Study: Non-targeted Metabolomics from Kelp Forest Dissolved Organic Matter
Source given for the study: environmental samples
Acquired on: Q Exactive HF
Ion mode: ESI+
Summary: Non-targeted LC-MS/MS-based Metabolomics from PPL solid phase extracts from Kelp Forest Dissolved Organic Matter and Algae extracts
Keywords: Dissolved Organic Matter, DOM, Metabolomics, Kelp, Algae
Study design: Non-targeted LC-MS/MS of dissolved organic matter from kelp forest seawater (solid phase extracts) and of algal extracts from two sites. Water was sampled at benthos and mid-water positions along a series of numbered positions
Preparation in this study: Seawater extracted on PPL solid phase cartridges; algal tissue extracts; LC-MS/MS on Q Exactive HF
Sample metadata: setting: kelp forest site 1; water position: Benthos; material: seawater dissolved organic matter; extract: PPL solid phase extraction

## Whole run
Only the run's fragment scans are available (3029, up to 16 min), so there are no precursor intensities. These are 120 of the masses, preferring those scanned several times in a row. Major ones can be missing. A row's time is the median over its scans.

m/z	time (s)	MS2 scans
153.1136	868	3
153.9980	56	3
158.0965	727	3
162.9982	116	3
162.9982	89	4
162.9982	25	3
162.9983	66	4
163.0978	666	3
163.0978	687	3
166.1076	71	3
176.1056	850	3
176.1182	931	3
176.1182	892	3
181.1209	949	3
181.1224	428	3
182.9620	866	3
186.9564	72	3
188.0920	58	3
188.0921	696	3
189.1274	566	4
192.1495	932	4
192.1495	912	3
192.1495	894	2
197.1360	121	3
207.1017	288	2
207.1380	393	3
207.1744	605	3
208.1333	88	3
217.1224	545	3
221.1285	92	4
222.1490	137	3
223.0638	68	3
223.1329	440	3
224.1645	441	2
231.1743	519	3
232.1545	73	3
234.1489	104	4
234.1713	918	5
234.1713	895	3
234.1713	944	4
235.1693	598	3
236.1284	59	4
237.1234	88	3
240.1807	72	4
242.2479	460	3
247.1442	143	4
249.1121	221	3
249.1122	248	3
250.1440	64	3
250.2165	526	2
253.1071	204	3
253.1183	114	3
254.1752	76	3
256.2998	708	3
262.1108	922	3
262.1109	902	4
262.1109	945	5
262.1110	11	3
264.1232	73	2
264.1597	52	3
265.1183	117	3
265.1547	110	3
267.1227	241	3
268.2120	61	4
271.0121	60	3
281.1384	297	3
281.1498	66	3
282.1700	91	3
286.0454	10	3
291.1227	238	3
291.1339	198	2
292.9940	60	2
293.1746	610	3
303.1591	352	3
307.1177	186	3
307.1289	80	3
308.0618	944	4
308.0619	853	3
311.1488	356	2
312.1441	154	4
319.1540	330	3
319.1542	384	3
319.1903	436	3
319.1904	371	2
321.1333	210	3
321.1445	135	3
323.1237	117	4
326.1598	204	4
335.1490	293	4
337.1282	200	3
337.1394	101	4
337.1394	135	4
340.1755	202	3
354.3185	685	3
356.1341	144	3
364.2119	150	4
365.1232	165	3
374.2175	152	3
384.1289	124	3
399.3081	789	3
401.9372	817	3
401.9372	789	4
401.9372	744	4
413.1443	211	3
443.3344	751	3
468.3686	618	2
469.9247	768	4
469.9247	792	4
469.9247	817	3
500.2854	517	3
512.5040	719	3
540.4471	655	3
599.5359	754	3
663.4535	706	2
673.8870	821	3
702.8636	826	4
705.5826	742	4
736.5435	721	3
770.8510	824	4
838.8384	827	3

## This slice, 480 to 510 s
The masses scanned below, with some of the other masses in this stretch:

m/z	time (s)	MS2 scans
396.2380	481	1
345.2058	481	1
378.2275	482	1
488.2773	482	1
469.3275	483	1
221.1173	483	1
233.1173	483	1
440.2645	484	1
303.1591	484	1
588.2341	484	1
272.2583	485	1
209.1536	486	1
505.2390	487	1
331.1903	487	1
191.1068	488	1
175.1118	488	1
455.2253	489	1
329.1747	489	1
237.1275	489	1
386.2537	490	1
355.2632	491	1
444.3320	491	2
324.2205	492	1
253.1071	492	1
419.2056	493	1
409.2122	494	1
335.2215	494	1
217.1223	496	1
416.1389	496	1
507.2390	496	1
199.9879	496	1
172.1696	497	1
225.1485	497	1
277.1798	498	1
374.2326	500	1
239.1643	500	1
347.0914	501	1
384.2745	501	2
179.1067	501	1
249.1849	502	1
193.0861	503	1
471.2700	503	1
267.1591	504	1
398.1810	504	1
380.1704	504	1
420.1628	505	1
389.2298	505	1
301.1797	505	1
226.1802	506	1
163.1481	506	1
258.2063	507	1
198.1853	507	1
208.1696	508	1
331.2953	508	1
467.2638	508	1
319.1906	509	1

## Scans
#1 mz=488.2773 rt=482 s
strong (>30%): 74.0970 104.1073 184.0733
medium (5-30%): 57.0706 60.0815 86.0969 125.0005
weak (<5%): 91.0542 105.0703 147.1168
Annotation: LPC 16:4, C24H42NO7P, [M+H]+; lysophosphatidylcholine by its class-specific fragments.
Peaks: 57.0706 = C4H9+; 60.0815 = C3H10N+; 74.0970 = C4H12N+; 86.0969 = C5H12N+; 104.1073 = C5H14NO+; 125.0005 = C2H6O4P+; 184.0733 = C5H15NO4P+

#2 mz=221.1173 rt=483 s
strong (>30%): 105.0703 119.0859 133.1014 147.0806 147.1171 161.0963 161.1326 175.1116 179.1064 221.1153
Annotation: Level 3: related to the [M+H]+ ion of Eremofortin B, CC(C)=C1CC2(C)C(=CC1=O)C1OC1C(O)C2C, with -C2H4 (-28.0313 Da). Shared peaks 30, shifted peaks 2. That gives C13H16O3 ([M+H]+). Treat the relationship as a lead only.
Peaks: 105.0703 = C8H9+ (C5H8O3 lost); 119.0859 = C9H11+ (C4H6O3 lost); 133.1014 = C10H13+ (C3H4O3 lost); 147.0806 = C10H11O+ (C3H6O2 lost); 147.1171 = C11H15+ (C2H2O3 lost); 161.0963 = C11H13O+ (C2H4O2 lost); 175.1116 = C12H15O+ (CH2O2 lost); 179.1064 = C11H15O2+ (C2H2O lost); 221.1153 = precursor

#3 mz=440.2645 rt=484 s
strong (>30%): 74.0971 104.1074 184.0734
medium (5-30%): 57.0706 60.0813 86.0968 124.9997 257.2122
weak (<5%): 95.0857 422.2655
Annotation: Tentative formulas, best first: C23H38NO7+ 0.86. If C23H38NO7+: fragments: 257.2122 C15H29O3+, 57.0706 C4H9+. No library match.

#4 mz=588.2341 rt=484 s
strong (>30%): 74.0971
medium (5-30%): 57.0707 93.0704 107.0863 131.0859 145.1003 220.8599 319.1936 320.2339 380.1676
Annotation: Small ions: 131.0859 C10H11+, 107.0863 C8H11+, 93.0704 C7H9+, 74.0971 C4H12N+. Tentative formulas, best first: C32H34N3O8+ 0.27. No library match.

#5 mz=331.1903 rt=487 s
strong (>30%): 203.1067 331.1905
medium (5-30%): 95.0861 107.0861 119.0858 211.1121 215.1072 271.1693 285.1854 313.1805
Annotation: Composition C20H27O4+; not identified further. Estimated probability 1.00.
Peaks: 95.0861 = C7H11+; 107.0861 = C8H11+; 119.0858 = C9H11+; 203.1067 = C13H15O2+ (C7H12O2 lost); 211.1121 = C15H15O+ (C5H12O3 lost); 215.1072 = C14H15O2+ (C6H12O2 lost); 271.1693 = C18H23O2+ (C2H4O2 lost); 285.1854 = C19H25O2+ (CH2O2 lost); 313.1805 = C20H25O3+ (H2O lost); 331.1905 = precursor

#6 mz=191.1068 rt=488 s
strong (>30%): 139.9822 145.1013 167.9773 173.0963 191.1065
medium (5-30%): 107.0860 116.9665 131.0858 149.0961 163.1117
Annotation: Composition C12H15O2+; not identified further. Estimated probability 1.00.
Peaks: 107.0860 = C8H11+ (C4H4O2 lost); 131.0858 = C10H11+ (C2H4O2 lost); 145.1013 = C11H13+ (CH2O2 lost); 149.0961 = C10H13O+ (C2H2O lost); 163.1117 = C11H15O+ (CO lost); 173.0963 = C12H13O+ (H2O lost); 191.1065 = precursor

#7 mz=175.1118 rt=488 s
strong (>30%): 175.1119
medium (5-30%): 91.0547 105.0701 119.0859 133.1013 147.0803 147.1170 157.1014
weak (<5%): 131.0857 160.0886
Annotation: Composition C12H15O+; not identified further. Estimated probability 1.00.
Peaks: 91.0547 = C7H7+ (C5H8O lost); 105.0701 = C8H9+ (C4H6O lost); 119.0859 = C9H11+ (C3H4O lost); 131.0857 = C10H11+ (C2H4O lost); 133.1013 = C10H13+ (C2H2O lost); 147.0803 = C10H11O+ (C2H4 lost); 147.1170 = C11H15+ (CO lost); 157.1014 = C12H13+ (H2O lost); 160.0886 = C11H12O+•; 175.1119 = precursor

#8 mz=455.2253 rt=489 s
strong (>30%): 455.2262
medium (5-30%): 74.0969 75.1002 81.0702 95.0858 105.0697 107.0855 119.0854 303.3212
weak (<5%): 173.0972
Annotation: Small ions: 119.0854 C9H11+, 107.0855 C8H11+, 105.0697 C8H9+, 95.0858 C7H11+, 81.0702 C6H9+, 74.0969 C4H12N+. No formula scored well. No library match.

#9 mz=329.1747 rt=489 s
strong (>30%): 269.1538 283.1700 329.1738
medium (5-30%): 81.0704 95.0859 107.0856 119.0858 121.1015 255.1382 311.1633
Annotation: Composition C20H25O4+; not identified further. Estimated probability 0.99.
Peaks: 81.0704 = C6H9+; 95.0859 = C7H11+; 107.0856 = C8H11+; 119.0858 = C9H11+; 121.1015 = C9H13+; 255.1382 = C17H19O2+ (C3H6O2 lost); 269.1538 = C18H21O2+ (C2H4O2 lost); 283.1700 = C19H23O2+ (CH2O2 lost); 329.1738 = precursor

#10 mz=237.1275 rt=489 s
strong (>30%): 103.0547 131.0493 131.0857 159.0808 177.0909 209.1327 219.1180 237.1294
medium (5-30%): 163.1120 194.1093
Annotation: Composition C17H17O+; not identified further. Estimated probability 1.00.
Peaks: 103.0547 = C8H7+ (C9H10O lost); 131.0493 = C9H7O+ (C8H10 lost); 131.0857 = C10H11+ (C7H6O lost); 159.0808 = C11H11O+ (C6H6 lost); 194.1093 = C15H14+•; 209.1327 = C16H17+ (CO lost); 219.1180 = C17H15+ (H2O lost); 237.1294 = precursor

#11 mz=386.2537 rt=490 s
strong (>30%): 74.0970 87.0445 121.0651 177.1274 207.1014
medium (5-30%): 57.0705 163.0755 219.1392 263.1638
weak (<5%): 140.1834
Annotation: Composition C20H36NO6+; not identified further. Estimated probability 1.00. Likely class: Benzene and substituted derivatives.
Peaks: 57.0705 = C4H9+; 87.0445 = C4H7O2+; 121.0651 = C8H9O+; 163.0755 = C10H11O2+; 177.1274 = C12H17O+; 207.1014 = C12H15O3+

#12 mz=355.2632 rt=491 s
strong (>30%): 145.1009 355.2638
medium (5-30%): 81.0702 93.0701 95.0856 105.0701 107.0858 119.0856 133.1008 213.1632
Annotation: C24H35O2+; most likely C24H38O4 as [M+H-2H2O]+. No structure assigned. Estimated probability 0.82.
Candidates for C24H38O4 [M+H-2H2O]+, with the chance of each: Apocholic acid, CC(CCC(=O)O)C1CCC2=C3CCC4CC(O)CCC4(C)C3CC(O)C21C: 0.19; CC(CCC(=O)O)C1CCC2C3C(O)CC4CCC=CC4(C)C3CC(O)C12C: 0.11; something else: 0.70
Peaks: 81.0702 = C6H9+; 93.0701 = C7H9+; 95.0856 = C7H11+; 105.0701 = C8H9+; 107.0858 = C8H11+; 119.0856 = C9H11+; 133.1008 = C10H13+; 145.1009 = C11H13+; 355.2638 = precursor

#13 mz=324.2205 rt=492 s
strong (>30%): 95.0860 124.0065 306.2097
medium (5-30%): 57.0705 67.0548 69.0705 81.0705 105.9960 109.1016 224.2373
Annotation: C15H34NO4S+; most likely C15H33NO4S as [M+H]+. No structure assigned. Estimated probability 0.98. Likely class: Organic sulfonic acids and derivatives.
Candidates for C15H33NO4S [M+H]+, with the chance of each: CCCCCCCCCCCCC(O)C(N)CS(=O)(=O)O (in silico): 0.16; something else: 0.84
Peaks: 57.0705 = C4H9+; 67.0548 = C5H7+; 69.0705 = C5H9+; 81.0705 = C6H9+; 95.0860 = C7H11+; 105.9960 = C2H4NO2S+; 109.1016 = C8H13+; 124.0065 = C2H6NO3S+; 224.2373 = C15H30N+; 306.2097 = C15H32NO3S+ (H2O lost)

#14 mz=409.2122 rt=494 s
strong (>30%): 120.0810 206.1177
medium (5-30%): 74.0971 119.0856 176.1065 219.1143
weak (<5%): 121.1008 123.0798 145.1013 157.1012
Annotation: Tentative composition C24H29N2O4+. Estimated probability 0.63.
Peaks: 74.0971 = C4H12N+; 119.0856 = C9H11+; 120.0810 = C8H10N+; 121.1008 = C9H13+; 123.0798 = C8H11O+; 145.1013 = C11H13+; 157.1012 = C12H13+; 176.1065 = C11H14NO+; 206.1177 = C12H16NO2+; 219.1143 = C12H15N2O2+ (C12H14O2 lost)

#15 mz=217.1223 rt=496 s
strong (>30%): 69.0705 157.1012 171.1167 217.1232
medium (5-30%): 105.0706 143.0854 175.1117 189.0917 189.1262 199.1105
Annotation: Composition C14H17O2+; not identified further. Estimated probability 1.00.
Peaks: 69.0705 = C5H9+ (C9H8O2 lost); 105.0706 = C8H9+ (C6H8O2 lost); 143.0854 = C11H11+ (C3H6O2 lost); 157.1012 = C12H13+ (C2H4O2 lost); 171.1167 = C13H15+ (CH2O2 lost); 175.1117 = C12H15O+ (C2H2O lost); 189.0917 = C12H13O2+ (C2H4 lost); 217.1232 = precursor

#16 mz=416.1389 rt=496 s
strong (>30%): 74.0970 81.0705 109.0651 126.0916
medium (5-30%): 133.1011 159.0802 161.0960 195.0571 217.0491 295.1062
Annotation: Small ions: 161.0960 C11H13O+, 133.1011 C10H13+, 126.0916 C7H12NO+, 109.0651 C7H9O+, 81.0705 C6H9+, 74.0970 C4H12N+. No formula scored well. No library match.

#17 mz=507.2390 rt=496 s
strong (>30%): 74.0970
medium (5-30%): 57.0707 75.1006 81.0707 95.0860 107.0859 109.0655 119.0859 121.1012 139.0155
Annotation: Small ions: 121.1012 C9H13+, 119.0859 C9H11+, 109.0655 C7H9O+, 107.0859 C8H11+, 95.0860 C7H11+, 74.0970 C4H12N+. No formula scored well. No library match.

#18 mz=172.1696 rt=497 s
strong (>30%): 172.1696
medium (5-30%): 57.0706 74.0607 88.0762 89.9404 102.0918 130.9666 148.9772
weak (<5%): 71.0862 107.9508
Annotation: C10H22NO+; most likely C10H21NO as [M+H]+. No structure assigned. Estimated probability 0.99.
Candidates for C10H21NO [M+H]+, with the chance of each: Decanamide, CCCCCCCCCC(N)=O: 0.42; something else: 0.58
Peaks: 57.0706 = C4H9+ (C6H13NO lost); 71.0862 = C5H11+ (C5H11NO lost); 74.0607 = C3H8NO+ (C7H14 lost); 88.0762 = C4H10NO+ (C6H12 lost); 102.0918 = C5H12NO+ (C5H10 lost); 172.1696 = precursor

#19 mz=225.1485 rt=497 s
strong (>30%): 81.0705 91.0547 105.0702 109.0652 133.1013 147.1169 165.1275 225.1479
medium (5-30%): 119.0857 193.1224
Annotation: C13H21O3+; most likely C13H20O3 as [M+H]+. No structure assigned. Estimated probability 0.99.
Candidates for C13H20O3 [M+H]+, with the chance of each: Methyl jasmonate, CCC=CCC1C(=O)CCC1CC(=O)OC: 0.21; something else: 0.79
Peaks: 81.0705 = C6H9+ (C7H12O3 lost); 91.0547 = C7H7+ (C6H14O3 lost); 105.0702 = C8H9+ (C5H12O3 lost); 109.0652 = C7H9O+ (C6H12O2 lost); 119.0857 = C9H11+ (C4H10O3 lost); 133.1013 = C10H13+ (C3H8O3 lost); 147.1169 = C11H15+ (C2H6O3 lost); 165.1275 = C11H17O+ (C2H4O2 lost); 193.1224 = C12H17O2+ (CH4O lost); 225.1479 = precursor

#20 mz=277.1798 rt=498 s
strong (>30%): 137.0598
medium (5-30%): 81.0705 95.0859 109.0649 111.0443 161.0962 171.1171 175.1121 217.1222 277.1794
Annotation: Composition C17H25O3+; not identified further. Estimated probability 1.00.
Peaks: 81.0705 = C6H9+ (C11H16O3 lost); 95.0859 = C7H11+ (C10H14O3 lost); 109.0649 = C7H9O+ (C10H16O2 lost); 111.0443 = C6H7O2+ (C11H18O lost); 137.0598 = C8H9O2+ (C9H16O lost); 161.0962 = C11H13O+ (C6H12O2 lost); 171.1171 = C13H15+ (C4H10O3 lost); 175.1121 = C12H15O+ (C5H10O2 lost); 217.1222 = C14H17O2+ (C3H8O lost); 277.1794 = precursor

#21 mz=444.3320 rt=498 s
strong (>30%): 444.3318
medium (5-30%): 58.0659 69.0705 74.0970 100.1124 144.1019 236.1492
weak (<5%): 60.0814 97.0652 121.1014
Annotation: Fragments are those of a lyso-DGTS or lyso-DGTA betaine lipid. Mass fits LDGTS 14:1, C24H45NO6, as [M+H]+.
Peaks: 58.0659 = C3H8N+; 69.0705 = C5H9+; 74.0970 = C4H12N+; 97.0652 = C6H9O+; 100.1124 = C6H14N+; 121.1014 = C9H13+; 144.1019 = C7H14NO2+; 236.1492 = C10H22NO5+; 444.3318 = precursor

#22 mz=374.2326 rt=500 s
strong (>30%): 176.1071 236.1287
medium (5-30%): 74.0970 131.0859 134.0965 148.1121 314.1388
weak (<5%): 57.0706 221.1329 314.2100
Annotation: Composition C22H32NO4+; not identified further. Estimated probability 0.98.
Peaks: 74.0970 = C4H12N+; 131.0859 = C10H11+; 134.0965 = C9H12N+; 148.1121 = C10H14N+; 176.1071 = C11H14NO+ (C11H18O3 lost); 236.1287 = C13H18NO3+ (C9H14O lost)

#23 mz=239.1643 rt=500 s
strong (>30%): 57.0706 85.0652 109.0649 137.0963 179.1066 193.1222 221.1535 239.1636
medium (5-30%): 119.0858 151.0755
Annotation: C14H23O3+; most likely C14H22O3 as [M+H]+. No structure assigned. Estimated probability 0.94.
Peaks: 57.0706 = C4H9+ (C10H14O3 lost); 85.0652 = C5H9O+ (C9H14O2 lost); 109.0649 = C7H9O+ (C7H14O2 lost); 119.0858 = C9H11+ (C5H12O3 lost); 137.0963 = C9H13O+ (C5H10O2 lost); 151.0755 = C9H11O2+ (C5H12O lost); 179.1066 = C11H15O2+ (C3H8O lost); 193.1222 = C12H17O2+ (C2H6O lost); 221.1535 = C14H21O2+ (H2O lost); 239.1636 = precursor

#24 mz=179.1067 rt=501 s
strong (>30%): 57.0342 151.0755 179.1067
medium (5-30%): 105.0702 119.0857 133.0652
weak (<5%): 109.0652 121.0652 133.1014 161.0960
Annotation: C11H15O2+; most likely C11H14O2 as [M+H]+. No structure assigned. Estimated probability 0.98.
Peaks: 57.0342 = C3H5O+ (C8H10O lost); 105.0702 = C8H9+ (C3H6O2 lost); 119.0857 = C9H11+ (C2H4O2 lost); 133.0652 = C9H9O+ (C2H6O lost); 133.1014 = C10H13+ (CH2O2 lost); 151.0755 = C9H11O2+ (C2H4 lost); 179.1067 = precursor

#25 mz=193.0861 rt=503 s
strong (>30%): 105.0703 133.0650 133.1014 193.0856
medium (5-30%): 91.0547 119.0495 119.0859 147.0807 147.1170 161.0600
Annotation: Composition C11H13O3+; not identified further. Estimated probability 0.99.
Peaks: 91.0547 = C7H7+ (C4H6O3 lost); 105.0703 = C8H9+ (C3H4O3 lost); 119.0495 = C8H7O+ (C3H6O2 lost); 119.0859 = C9H11+ (C2H2O3 lost); 133.0650 = C9H9O+ (C2H4O2 lost); 147.0807 = C10H11O+ (CH2O2 lost); 161.0600 = C10H9O2+ (CH4O lost); 193.0856 = precursor

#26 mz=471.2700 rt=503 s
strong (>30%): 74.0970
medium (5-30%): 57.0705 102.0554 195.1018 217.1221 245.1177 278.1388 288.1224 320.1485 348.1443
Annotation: Small ions: 102.0554 C4H8NO2+, 74.0970 C4H12N+. No formula scored well. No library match.

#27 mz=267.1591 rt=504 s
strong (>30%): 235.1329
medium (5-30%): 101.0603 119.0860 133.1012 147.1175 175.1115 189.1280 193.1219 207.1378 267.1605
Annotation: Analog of Methyl jasmonate (CCC=CCC1C(=O)CCC1CC(=O)OC); mass difference +42.0106, +C2H2O. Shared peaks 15, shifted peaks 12. Ion C15H23O4+, neutral C15H22O4. The link is tentative.
Peaks: 119.0860 = C9H11+ (C6H12O4 lost); 133.1012 = C10H13+ (C5H10O4 lost); 147.1175 = C11H15+ (C4H8O4 lost); 175.1115 = C12H15O+ (C3H8O3 lost); 189.1280 = C13H17O+ (C2H6O3 lost); 193.1219 = C12H17O2+ (C3H6O2 lost); 207.1378 = C13H19O2+ (C2H4O2 lost); 235.1329 = C14H19O3+ (CH4O lost); 267.1605 = precursor

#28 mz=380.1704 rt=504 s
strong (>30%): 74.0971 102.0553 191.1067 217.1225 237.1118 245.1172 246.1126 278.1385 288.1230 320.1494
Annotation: Composition C19H26NO7+; not identified further. Estimated probability 0.98.
Peaks: 74.0971 = C4H12N+; 102.0553 = C4H8NO2+; 191.1067 = C12H15O2+ (C7H11NO5 lost); 217.1225 = C14H17O2+ (C5H9NO5 lost); 237.1118 = C13H17O4+ (C6H9NO3 lost); 245.1172 = C15H17O3+ (C4H9NO4 lost); 246.1126 = C14H16NO3+ (C5H10O4 lost); 278.1385 = C15H20NO4+ (C4H6O3 lost); 288.1230 = C16H18NO4+ (C3H8O3 lost); 320.1494 = C17H22NO5+ (C2H4O2 lost)

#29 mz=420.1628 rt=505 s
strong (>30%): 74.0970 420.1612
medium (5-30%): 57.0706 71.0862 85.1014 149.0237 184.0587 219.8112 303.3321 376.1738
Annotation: Losses from the precursor: CO2 to 376.1738. Small ions: 85.1014 C6H13+, 74.0970 C4H12N+. Tentative formulas, best first: C19H27NNaO8+ 0.13. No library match.

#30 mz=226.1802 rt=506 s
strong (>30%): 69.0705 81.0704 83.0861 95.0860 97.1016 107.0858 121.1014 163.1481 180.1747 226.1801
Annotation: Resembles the [M+H-H2O]+ spectrum of FA 13:1;O2 (m/z 227.1642); the precursor differs by +HN -O. 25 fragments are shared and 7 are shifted. That gives C13H24NO2+. Reads as O replaced by NH (such as acid to amide). Treat the relationship as a lead only.
Peaks: 69.0705 = C5H9+ (C8H15NO2 lost); 81.0704 = C6H9+ (C7H15NO2 lost); 83.0861 = C6H11+ (C7H13NO2 lost); 95.0860 = C7H11+ (C6H13NO2 lost); 97.1016 = C7H13+ (C6H11NO2 lost); 107.0858 = C8H11+ (C5H13NO2 lost); 121.1014 = C9H13+ (C4H11NO2 lost); 163.1481 = C12H19+ (CH5NO2 lost); 180.1747 = C12H22N+ (CH2O2 lost); 226.1801 = precursor

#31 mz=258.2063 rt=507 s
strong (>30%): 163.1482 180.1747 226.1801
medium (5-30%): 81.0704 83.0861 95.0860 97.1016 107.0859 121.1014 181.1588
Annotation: C14H28NO3+; most likely C14H27NO3 as [M+H]+. No structure assigned. Estimated probability 0.99.
Candidates for C14H27NO3 [M+H]+, with the chance of each: COC(=O)CCCCCCCCCCCC(N)=O (in silico): 0.09; 14-amino-14-oxotetradecanoic acid, NC(=O)CCCCCCCCCCCCC(=O)O (in silico): 0.03; something else: 0.88
Peaks: 81.0704 = C6H9+ (C8H19NO3 lost); 83.0861 = C6H11+ (C8H17NO3 lost); 95.0860 = C7H11+ (C7H17NO3 lost); 97.1016 = C7H13+ (C7H15NO3 lost); 107.0859 = C8H11+; 121.1014 = C9H13+; 163.1482 = C12H19+; 180.1747 = C12H22N+ (C2H6O3 lost); 181.1588 = C12H21O+ (C2H7NO2 lost); 226.1801 = C13H24NO2+ (CH4O lost)

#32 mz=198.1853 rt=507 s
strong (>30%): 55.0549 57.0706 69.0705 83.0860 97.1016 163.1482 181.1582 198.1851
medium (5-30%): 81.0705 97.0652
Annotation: Composition C12H24NO+; not identified further. Estimated probability 1.00.
Peaks: 55.0549 = C4H7+ (C8H17NO lost); 57.0706 = C4H9+ (C8H15NO lost); 69.0705 = C5H9+ (C7H15NO lost); 81.0705 = C6H9+ (C6H15NO lost); 83.0860 = C6H11+ (C6H13NO lost); 97.0652 = C6H9O+ (C6H15N lost); 97.1016 = C7H13+ (C5H11NO lost); 163.1482 = C12H19+ (H2O + NH3 lost); 181.1582 = C12H21O+ (NH3 lost); 198.1851 = precursor

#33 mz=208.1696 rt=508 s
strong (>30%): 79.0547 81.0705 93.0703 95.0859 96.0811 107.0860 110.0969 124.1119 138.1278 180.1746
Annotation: Composition C13H22NO+; not identified further. Estimated probability 0.97.
Peaks: 79.0547 = C6H7+ (C7H15NO lost); 81.0705 = C6H9+ (C7H13NO lost); 93.0703 = C7H9+ (C6H13NO lost); 95.0859 = C7H11+ (C6H11NO lost); 96.0811 = C6H10N+ (C7H12O lost); 107.0860 = C8H11+ (C5H11NO lost); 110.0969 = C7H12N+ (C6H10O lost); 124.1119 = C8H14N+ (C5H8O lost); 138.1278 = C9H16N+ (C4H6O lost); 180.1746 = C12H22N+ (CO lost)

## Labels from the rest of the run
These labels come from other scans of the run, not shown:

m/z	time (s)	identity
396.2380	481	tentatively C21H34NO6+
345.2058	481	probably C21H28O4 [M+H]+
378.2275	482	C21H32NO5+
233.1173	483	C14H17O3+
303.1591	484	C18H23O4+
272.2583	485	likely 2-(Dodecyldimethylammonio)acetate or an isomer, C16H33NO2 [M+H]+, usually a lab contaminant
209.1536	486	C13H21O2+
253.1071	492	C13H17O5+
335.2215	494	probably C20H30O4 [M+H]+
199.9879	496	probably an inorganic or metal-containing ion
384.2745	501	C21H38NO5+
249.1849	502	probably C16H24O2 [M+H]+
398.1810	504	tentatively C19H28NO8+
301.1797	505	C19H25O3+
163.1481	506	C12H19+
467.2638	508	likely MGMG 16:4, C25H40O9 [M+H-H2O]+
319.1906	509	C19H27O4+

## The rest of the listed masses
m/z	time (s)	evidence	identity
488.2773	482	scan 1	LPC 16:4, C24H42NO7P [M+H]+
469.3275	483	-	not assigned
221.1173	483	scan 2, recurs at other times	probably C13H16O3 [M+H]+ (perhaps background, or a peak's tail)
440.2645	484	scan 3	not assigned
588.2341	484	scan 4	not assigned
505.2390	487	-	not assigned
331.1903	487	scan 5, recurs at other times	C20H27O4+ (perhaps background, or a peak's tail)
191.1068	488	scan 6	C12H15O2+
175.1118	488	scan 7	C12H15O+
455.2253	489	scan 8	not assigned
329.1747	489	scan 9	C20H25O4+
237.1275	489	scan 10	C17H17O+
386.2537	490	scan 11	C20H36NO6+
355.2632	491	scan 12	probably C24H38O4 [M+H-2H2O]+
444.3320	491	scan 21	LDGTS 14:1, C24H45NO6 [M+H]+
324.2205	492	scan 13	probably C15H33NO4S [M+H]+
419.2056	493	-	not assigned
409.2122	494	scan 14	tentatively C24H29N2O4+
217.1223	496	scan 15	C14H17O2+
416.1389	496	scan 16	not assigned
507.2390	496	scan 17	not assigned
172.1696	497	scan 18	probably C10H21NO [M+H]+
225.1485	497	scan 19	probably C13H20O3 [M+H]+
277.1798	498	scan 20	C17H25O3+
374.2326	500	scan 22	C22H32NO4+
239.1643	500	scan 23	probably C14H22O3 [M+H]+
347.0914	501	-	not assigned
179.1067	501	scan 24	probably C11H14O2 [M+H]+
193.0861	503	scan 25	C11H13O3+
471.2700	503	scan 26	not assigned
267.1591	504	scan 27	C15H23O4+
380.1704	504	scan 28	C19H26NO7+
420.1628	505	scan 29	not assigned
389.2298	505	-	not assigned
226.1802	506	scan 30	C13H24NO2+
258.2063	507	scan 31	probably C14H27NO3 [M+H]+
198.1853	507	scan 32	C12H24NO+
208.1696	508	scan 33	C13H22NO+
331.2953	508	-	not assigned